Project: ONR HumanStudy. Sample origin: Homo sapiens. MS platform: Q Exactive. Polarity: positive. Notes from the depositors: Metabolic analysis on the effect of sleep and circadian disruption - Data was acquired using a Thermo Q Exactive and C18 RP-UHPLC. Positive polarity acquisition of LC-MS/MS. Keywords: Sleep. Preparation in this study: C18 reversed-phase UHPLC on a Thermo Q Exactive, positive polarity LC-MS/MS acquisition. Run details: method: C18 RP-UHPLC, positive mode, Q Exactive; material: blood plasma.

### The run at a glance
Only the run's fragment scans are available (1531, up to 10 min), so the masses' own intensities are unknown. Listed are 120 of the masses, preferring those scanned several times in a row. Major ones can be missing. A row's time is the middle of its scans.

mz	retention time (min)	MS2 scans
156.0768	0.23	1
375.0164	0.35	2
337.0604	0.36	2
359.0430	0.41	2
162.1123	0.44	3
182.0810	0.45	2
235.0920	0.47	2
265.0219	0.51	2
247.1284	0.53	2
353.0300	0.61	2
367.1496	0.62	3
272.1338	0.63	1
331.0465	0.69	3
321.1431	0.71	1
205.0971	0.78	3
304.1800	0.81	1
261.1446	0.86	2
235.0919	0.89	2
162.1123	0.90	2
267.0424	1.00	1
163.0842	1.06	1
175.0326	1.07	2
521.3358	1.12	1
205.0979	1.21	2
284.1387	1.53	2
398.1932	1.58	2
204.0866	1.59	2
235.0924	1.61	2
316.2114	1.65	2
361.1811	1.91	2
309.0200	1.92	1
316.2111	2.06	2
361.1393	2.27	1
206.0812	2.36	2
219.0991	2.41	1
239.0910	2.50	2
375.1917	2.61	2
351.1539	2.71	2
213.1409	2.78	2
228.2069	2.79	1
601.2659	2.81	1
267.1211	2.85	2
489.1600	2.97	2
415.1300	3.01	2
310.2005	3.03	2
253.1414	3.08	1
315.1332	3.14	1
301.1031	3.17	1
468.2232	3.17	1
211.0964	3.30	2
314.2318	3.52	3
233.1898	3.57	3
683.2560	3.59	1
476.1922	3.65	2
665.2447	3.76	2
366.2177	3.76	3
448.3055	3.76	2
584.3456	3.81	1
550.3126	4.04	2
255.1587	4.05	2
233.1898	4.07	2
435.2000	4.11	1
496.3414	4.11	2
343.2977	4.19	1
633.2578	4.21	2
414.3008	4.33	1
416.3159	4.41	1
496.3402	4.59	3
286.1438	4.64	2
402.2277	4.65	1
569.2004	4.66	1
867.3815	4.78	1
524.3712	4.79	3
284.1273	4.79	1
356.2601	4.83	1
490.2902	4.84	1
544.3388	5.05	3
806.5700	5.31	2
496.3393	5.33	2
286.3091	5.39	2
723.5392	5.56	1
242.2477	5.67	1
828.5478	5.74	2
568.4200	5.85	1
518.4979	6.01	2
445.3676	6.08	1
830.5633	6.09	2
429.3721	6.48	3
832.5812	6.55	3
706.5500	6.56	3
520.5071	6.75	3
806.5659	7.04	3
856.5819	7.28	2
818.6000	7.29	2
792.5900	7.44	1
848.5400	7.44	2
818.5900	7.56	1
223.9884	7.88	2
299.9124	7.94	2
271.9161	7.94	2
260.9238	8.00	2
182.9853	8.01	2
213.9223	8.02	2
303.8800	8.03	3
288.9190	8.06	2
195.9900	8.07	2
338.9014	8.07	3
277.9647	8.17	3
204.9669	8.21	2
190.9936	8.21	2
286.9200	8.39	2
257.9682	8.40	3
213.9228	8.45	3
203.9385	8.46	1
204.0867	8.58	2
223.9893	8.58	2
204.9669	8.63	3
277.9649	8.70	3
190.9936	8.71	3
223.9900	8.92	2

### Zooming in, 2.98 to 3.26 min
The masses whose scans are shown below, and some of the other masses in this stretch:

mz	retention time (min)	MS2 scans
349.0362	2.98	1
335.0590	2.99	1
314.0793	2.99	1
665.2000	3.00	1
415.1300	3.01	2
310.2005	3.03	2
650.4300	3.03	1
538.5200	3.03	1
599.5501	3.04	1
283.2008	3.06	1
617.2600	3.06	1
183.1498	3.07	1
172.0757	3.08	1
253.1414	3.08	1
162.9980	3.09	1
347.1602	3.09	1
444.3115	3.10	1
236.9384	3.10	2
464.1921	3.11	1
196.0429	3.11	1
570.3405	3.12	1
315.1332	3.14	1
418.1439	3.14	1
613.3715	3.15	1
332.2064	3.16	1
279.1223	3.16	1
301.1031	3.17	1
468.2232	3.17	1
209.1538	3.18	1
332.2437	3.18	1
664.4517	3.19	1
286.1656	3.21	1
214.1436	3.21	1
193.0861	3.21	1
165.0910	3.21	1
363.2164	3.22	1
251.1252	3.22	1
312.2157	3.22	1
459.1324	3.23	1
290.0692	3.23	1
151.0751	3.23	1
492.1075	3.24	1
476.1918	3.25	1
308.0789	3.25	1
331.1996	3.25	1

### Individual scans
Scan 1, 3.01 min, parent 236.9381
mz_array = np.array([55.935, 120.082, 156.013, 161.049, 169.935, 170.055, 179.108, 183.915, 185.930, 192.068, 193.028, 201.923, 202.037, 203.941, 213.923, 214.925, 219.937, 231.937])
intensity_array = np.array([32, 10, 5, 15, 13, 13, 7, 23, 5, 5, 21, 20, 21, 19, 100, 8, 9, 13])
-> Likely inorganic or metal-containing ion.

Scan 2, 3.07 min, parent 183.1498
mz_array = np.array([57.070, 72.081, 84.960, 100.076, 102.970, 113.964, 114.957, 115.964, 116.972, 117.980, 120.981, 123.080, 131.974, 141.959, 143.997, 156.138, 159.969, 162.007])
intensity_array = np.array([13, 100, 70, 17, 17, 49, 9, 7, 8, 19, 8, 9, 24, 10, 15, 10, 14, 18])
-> Peaks explained: 100.076 C5H10NO+, 72.081 C4H10N+, 57.070 C4H9+. Ion C10H19N2O+, likely [M+H]+ of C10H18N2O; structure open. Much of the strong signal is not assigned to this ion.

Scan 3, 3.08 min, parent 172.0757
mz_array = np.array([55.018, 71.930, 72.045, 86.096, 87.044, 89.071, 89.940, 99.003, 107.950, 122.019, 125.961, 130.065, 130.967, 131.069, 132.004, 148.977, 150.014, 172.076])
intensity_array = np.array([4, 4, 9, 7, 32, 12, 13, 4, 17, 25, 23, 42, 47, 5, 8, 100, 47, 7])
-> Fragments: 130.065 C9H8N+, 72.045 C3H6NO+, 55.018 C3H3O+. Ion formula C11H10NO+; adduct and structure open. Much of the strong signal is not assigned to this ion.

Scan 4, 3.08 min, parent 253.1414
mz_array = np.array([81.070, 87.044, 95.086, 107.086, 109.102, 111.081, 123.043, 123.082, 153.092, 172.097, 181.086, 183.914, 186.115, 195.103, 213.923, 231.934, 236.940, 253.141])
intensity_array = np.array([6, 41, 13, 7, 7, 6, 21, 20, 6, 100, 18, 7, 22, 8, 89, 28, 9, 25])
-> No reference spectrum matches. No confident formula. By mass alone: 111.081 C7H11O+, 109.102 C8H13+, 95.086 C7H11+, 87.044 C4H7O2+, 81.070 C6H9+.

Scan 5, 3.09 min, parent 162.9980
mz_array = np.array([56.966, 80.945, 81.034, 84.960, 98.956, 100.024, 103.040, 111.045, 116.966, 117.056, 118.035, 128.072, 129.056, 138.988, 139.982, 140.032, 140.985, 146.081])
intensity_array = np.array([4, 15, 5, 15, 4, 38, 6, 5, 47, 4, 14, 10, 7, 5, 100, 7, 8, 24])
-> Likely inorganic or metal-containing ion. This scan alone may not settle the call.

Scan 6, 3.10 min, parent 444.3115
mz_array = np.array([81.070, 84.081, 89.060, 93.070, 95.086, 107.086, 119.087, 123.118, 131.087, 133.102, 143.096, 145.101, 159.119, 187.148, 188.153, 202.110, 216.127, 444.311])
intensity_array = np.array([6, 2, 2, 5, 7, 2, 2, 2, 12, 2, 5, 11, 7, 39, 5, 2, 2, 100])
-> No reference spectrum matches. No confident formula. By mass alone: 145.101 C11H13+, 93.070 C7H9+, 89.060 C4H9O2+, 84.081 C5H10N+, 81.070 C6H9+.

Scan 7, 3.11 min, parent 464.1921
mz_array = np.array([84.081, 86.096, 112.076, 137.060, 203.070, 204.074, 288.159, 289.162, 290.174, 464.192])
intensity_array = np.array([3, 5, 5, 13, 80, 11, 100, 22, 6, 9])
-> Assigned ions: 288.159 C17H22NO3+, 203.070 C12H11O3+. Ion C23H30NO9+, likely [M+H]+ of C23H29NO9; structure open. Class: Organooxygen compounds.
Ranked candidates for C23H29NO9 [M+H]+: COc1cc(C=CC=CC(=O)N2CCCCC2)ccc1OC1OC(C(=O)O)C(O)C(O)C1O (in silico) 21% | COc1ccc(C=CC=CC(=O)N2CCCCC2)cc1OC1OC(C(=O)O)C(O)C(O)C1O (in silico) 3% | none of these 76%

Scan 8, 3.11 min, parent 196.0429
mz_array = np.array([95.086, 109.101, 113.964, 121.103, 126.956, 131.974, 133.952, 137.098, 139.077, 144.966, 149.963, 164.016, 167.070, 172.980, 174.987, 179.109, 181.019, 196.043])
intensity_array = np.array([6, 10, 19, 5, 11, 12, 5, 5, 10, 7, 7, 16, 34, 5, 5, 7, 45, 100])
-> Tentative composition C9H10NO2S+. This spectrum alone may not be enough to confirm it.

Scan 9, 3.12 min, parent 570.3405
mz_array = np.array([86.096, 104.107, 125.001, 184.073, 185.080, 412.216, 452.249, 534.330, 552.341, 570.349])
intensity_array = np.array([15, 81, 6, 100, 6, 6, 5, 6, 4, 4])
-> Tentatively the lipid LPC 18:1;O3 (C26H52NO10P, [M+H]+). This scan alone may not settle the call.

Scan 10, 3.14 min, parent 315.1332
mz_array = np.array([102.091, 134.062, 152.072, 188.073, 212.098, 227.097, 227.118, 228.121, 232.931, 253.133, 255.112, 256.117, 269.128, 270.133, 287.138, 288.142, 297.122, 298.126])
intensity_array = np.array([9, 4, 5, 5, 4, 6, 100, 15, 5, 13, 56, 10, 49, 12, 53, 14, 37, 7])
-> Ion C17H19N2O4+, likely [M+H]+ of C17H18N2O4; structure open. Class: Tetrapyrroles and derivatives.
Ranked candidates for C17H18N2O4 [M+H]+: C=CC1=C(C)C(=O)NC1=Cc1[nH]c(C=O)c(CCC(=O)O)c1C 27% | C=CC1=C(C)C(=Cc2[nH]c(C=O)c(CCC(=O)O)c2C)NC1=O 6% | none of these 67%

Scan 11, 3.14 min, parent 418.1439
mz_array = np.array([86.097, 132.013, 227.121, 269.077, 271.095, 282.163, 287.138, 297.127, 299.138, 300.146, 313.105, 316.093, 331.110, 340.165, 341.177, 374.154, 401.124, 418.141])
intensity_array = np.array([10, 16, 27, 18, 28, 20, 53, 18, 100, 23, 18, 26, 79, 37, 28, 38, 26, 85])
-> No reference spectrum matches. No confident formula. Mass differences fit CO2 to 374.154. By mass alone: 86.097 C5H12N+.

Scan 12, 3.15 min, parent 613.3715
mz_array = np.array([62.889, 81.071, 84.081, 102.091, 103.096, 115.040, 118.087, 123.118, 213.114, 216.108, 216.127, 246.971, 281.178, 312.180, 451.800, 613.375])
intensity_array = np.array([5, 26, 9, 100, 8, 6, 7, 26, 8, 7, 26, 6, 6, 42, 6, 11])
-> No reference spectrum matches. No confident formula. By mass alone: 118.087 C5H12NO2+, 84.081 C5H10N+, 81.071 C6H9+.

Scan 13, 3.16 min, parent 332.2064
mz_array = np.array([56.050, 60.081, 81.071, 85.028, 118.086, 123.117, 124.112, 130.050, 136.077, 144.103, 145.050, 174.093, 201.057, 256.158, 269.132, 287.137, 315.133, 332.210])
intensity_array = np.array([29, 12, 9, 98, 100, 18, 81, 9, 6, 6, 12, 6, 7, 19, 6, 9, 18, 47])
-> Fragment formulas: 118.086 C5H12NO2+, 85.028 C4H5O2+. Lipid: CAR 9:1;O2 (C16H29NO6, [M+H]+).

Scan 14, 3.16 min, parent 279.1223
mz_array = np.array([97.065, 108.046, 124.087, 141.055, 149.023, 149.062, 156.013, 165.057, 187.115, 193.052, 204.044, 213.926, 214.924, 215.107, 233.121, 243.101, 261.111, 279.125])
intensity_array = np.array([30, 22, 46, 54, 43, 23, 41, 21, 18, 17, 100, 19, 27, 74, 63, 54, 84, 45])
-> Fragment formulas: 261.111 C15H17O4+, 243.101 C15H15O3+, 215.107 C14H15O2+, 149.023 C8H5O3+, 141.055 C7H9O3+, 97.065 C6H9O+. Ion C15H19O5+, likely [M+H]+ of C15H18O5; structure open.

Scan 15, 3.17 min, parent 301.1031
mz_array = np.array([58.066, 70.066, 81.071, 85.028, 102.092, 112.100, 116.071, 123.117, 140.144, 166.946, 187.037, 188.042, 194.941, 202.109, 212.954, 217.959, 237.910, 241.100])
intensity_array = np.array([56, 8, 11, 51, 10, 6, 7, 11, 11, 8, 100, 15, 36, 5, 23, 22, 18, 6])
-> Comes out with scan 14, and the two masses fit one molecule, C15H18O5, as [M+H]+ there and [M+Na]+ here. That would make the ion C15H18NaO5+.

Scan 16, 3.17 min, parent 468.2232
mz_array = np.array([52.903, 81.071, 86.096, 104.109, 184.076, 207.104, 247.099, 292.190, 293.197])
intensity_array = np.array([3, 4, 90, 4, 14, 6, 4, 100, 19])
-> Tentative composition C23H34NO9+. This scan alone may not settle the call.
Ranked candidates for C23H33NO9 [M+H]+: COc1cc(CCCCC(=O)N2CCCCC2)ccc1OC1OC(C(=O)O)C(O)C(O)C1O (in silico) 11% | none of these 89%

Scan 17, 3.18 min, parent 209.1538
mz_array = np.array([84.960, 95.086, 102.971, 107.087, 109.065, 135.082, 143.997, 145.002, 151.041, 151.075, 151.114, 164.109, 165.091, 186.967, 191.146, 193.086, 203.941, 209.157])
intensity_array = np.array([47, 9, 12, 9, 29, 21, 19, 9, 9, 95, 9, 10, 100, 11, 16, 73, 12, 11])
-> Peaks explained: 165.091 C10H13O2+, 151.075 C9H11O2+, 109.065 C7H9O+, 95.086 C7H11+. Ion formula C13H21O2+; adduct and structure open.
Ranked candidates for C13H20O2 [M+H]+: CC(=O)C=CC12OC1(C)CCCC2(C)C 35% | CC1CC=C2C(C)(C)CC(=O)CC2(C)O1 8% | none of these 57%

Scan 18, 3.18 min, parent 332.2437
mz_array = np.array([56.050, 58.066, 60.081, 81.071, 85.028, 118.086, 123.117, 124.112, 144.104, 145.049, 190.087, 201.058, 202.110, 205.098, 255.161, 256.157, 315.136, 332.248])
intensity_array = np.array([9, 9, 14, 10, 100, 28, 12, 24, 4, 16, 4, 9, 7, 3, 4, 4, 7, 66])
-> Peaks explained: 124.112 C8H14N+, 118.086 C5H12NO2+, 85.028 C4H5O2+. acylcarnitine; CAR 10:0;O; C17H33NO5; [M+H]+.

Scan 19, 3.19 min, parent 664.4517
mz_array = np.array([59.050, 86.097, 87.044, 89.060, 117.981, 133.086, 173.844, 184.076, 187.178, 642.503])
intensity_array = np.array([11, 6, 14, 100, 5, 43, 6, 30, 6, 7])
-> Tentative composition C30H66NO14+. Class: Organooxygen compounds.

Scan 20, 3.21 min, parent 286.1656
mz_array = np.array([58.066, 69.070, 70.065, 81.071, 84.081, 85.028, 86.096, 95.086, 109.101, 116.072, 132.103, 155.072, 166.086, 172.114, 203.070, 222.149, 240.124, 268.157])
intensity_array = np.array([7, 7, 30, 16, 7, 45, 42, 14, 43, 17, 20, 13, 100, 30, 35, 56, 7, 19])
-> Fragments: 222.149 C13H20NO2+, 166.086 C9H12NO2+. Tentative composition C14H24NO5+. Class: Carboxylic acids and derivatives.

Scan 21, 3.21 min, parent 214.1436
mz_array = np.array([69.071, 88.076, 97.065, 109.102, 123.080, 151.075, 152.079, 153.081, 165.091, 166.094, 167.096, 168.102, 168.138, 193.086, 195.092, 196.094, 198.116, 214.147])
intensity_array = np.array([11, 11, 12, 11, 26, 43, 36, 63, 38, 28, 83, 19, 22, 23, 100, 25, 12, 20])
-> Fragment formulas: 165.091 C10H13O2+, 151.075 C9H11O2+, 123.080 C8H11O+. Ion formula C11H20NO3+; adduct and structure open. Much of the strong signal is not assigned to this ion.

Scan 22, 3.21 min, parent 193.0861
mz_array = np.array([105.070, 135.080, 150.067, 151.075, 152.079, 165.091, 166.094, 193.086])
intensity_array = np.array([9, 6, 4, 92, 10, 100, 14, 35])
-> Peaks explained: 165.091 C10H13O2+, 151.075 C9H11O2+, 135.080 C9H11O+, 105.070 C8H9+. Ion formula C11H13O3+; adduct and structure open. Class: Phenylpropanoic acids.

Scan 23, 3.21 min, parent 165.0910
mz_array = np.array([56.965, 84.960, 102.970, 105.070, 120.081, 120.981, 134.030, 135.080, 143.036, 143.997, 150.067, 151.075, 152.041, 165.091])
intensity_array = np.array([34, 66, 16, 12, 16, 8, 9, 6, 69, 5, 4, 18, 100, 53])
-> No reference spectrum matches. No confident formula. Mass differences fit C2H4O2 to 105.070. By mass alone: 135.080 C9H11O+, 120.081 C8H10N+, 105.070 C8H9+.

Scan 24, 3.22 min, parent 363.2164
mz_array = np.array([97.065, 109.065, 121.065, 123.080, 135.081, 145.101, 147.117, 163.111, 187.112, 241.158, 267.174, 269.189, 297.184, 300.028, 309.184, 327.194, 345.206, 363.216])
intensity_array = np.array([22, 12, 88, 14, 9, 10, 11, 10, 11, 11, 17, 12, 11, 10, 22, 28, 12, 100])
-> Level 2: Hydrocortisone | C21H30O5 | [M+H]+ | CC12CCC(=O)C=C1CCC1C2C(O)CC2(C)C1CCC2(O)C(=O)CO. Belongs to Lipids and lipid-like molecules > Steroids and steroid derivatives.

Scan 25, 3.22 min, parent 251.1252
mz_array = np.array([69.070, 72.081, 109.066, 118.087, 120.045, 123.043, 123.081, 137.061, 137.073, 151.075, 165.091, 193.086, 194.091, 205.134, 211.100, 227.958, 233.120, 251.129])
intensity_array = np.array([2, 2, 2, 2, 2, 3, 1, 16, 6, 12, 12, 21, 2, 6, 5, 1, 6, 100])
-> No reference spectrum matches. No confident formula. By mass alone: 123.081 C8H11O+, 109.066 C7H9O+, 72.081 C4H10N+, 69.070 C5H9+.

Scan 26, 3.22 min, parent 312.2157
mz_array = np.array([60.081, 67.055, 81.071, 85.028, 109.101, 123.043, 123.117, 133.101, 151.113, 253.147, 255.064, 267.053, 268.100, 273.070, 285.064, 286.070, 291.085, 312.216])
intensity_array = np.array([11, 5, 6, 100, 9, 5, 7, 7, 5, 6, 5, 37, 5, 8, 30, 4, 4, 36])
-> Peaks explained: 109.101 C8H13+, 85.028 C4H5O2+, 60.081 C3H10N+. Tentative composition C17H30NO4+. Class: Fatty Acyls.

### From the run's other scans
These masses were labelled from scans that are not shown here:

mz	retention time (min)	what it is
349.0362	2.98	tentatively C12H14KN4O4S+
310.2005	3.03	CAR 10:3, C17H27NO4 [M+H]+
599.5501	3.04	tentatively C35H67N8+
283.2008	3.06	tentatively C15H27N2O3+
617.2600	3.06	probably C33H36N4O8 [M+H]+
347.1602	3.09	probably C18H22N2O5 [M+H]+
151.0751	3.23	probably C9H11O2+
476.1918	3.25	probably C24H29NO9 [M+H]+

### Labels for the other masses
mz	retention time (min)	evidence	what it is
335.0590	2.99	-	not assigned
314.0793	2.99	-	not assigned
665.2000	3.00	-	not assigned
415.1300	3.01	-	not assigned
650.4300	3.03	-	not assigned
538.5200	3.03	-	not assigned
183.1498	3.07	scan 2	probably C10H18N2O [M+H]+ (the spectrum may be mixed)
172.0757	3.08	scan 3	probably C11H10NO+ (the spectrum may be mixed)
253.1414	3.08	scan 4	not assigned
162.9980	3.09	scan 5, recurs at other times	probably an inorganic or metal-containing ion (perhaps background, or a peak's tail)
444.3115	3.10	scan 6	not assigned
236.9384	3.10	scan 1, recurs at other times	probably an inorganic or metal-containing ion (perhaps background, or a peak's tail)
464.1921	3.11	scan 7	probably C23H29NO9 [M+H]+
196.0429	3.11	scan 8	tentatively C9H10NO2S+
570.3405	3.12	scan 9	tentatively LPC 18:1;O3, C26H52NO10P [M+H]+
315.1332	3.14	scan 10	probably C17H18N2O4 [M+H]+
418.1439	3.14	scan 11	not assigned
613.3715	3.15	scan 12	not assigned
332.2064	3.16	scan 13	CAR 9:1;O2, C16H29NO6 [M+H]+
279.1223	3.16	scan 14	probably C15H18O5 [M+H]+
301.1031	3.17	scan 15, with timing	probably [M+Na]+ of the molecule that gives 279.1223 (C15H18O5)
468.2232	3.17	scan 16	tentatively C23H34NO9+
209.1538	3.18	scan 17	C13H21O2+
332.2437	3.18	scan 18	CAR 10:0;O, C17H33NO5 [M+H]+
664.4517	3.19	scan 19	tentatively C30H66NO14+
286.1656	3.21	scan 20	tentatively C14H24NO5+
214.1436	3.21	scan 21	probably C11H20NO3+ (the spectrum may be mixed)
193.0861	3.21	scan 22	C11H13O3+
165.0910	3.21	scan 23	not assigned
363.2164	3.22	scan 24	putatively Hydrocortisone, C21H30O5 [M+H]+
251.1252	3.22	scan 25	not assigned
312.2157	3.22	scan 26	tentatively C17H30NO4+
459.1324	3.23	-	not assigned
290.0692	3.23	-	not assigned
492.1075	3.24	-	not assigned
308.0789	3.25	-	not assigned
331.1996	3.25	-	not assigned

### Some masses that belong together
- At 3.16 min, 2 masses probably come from one molecule, C15H18O5: 279.1223 [M+H]+ and 301.1031 [M+Na]+.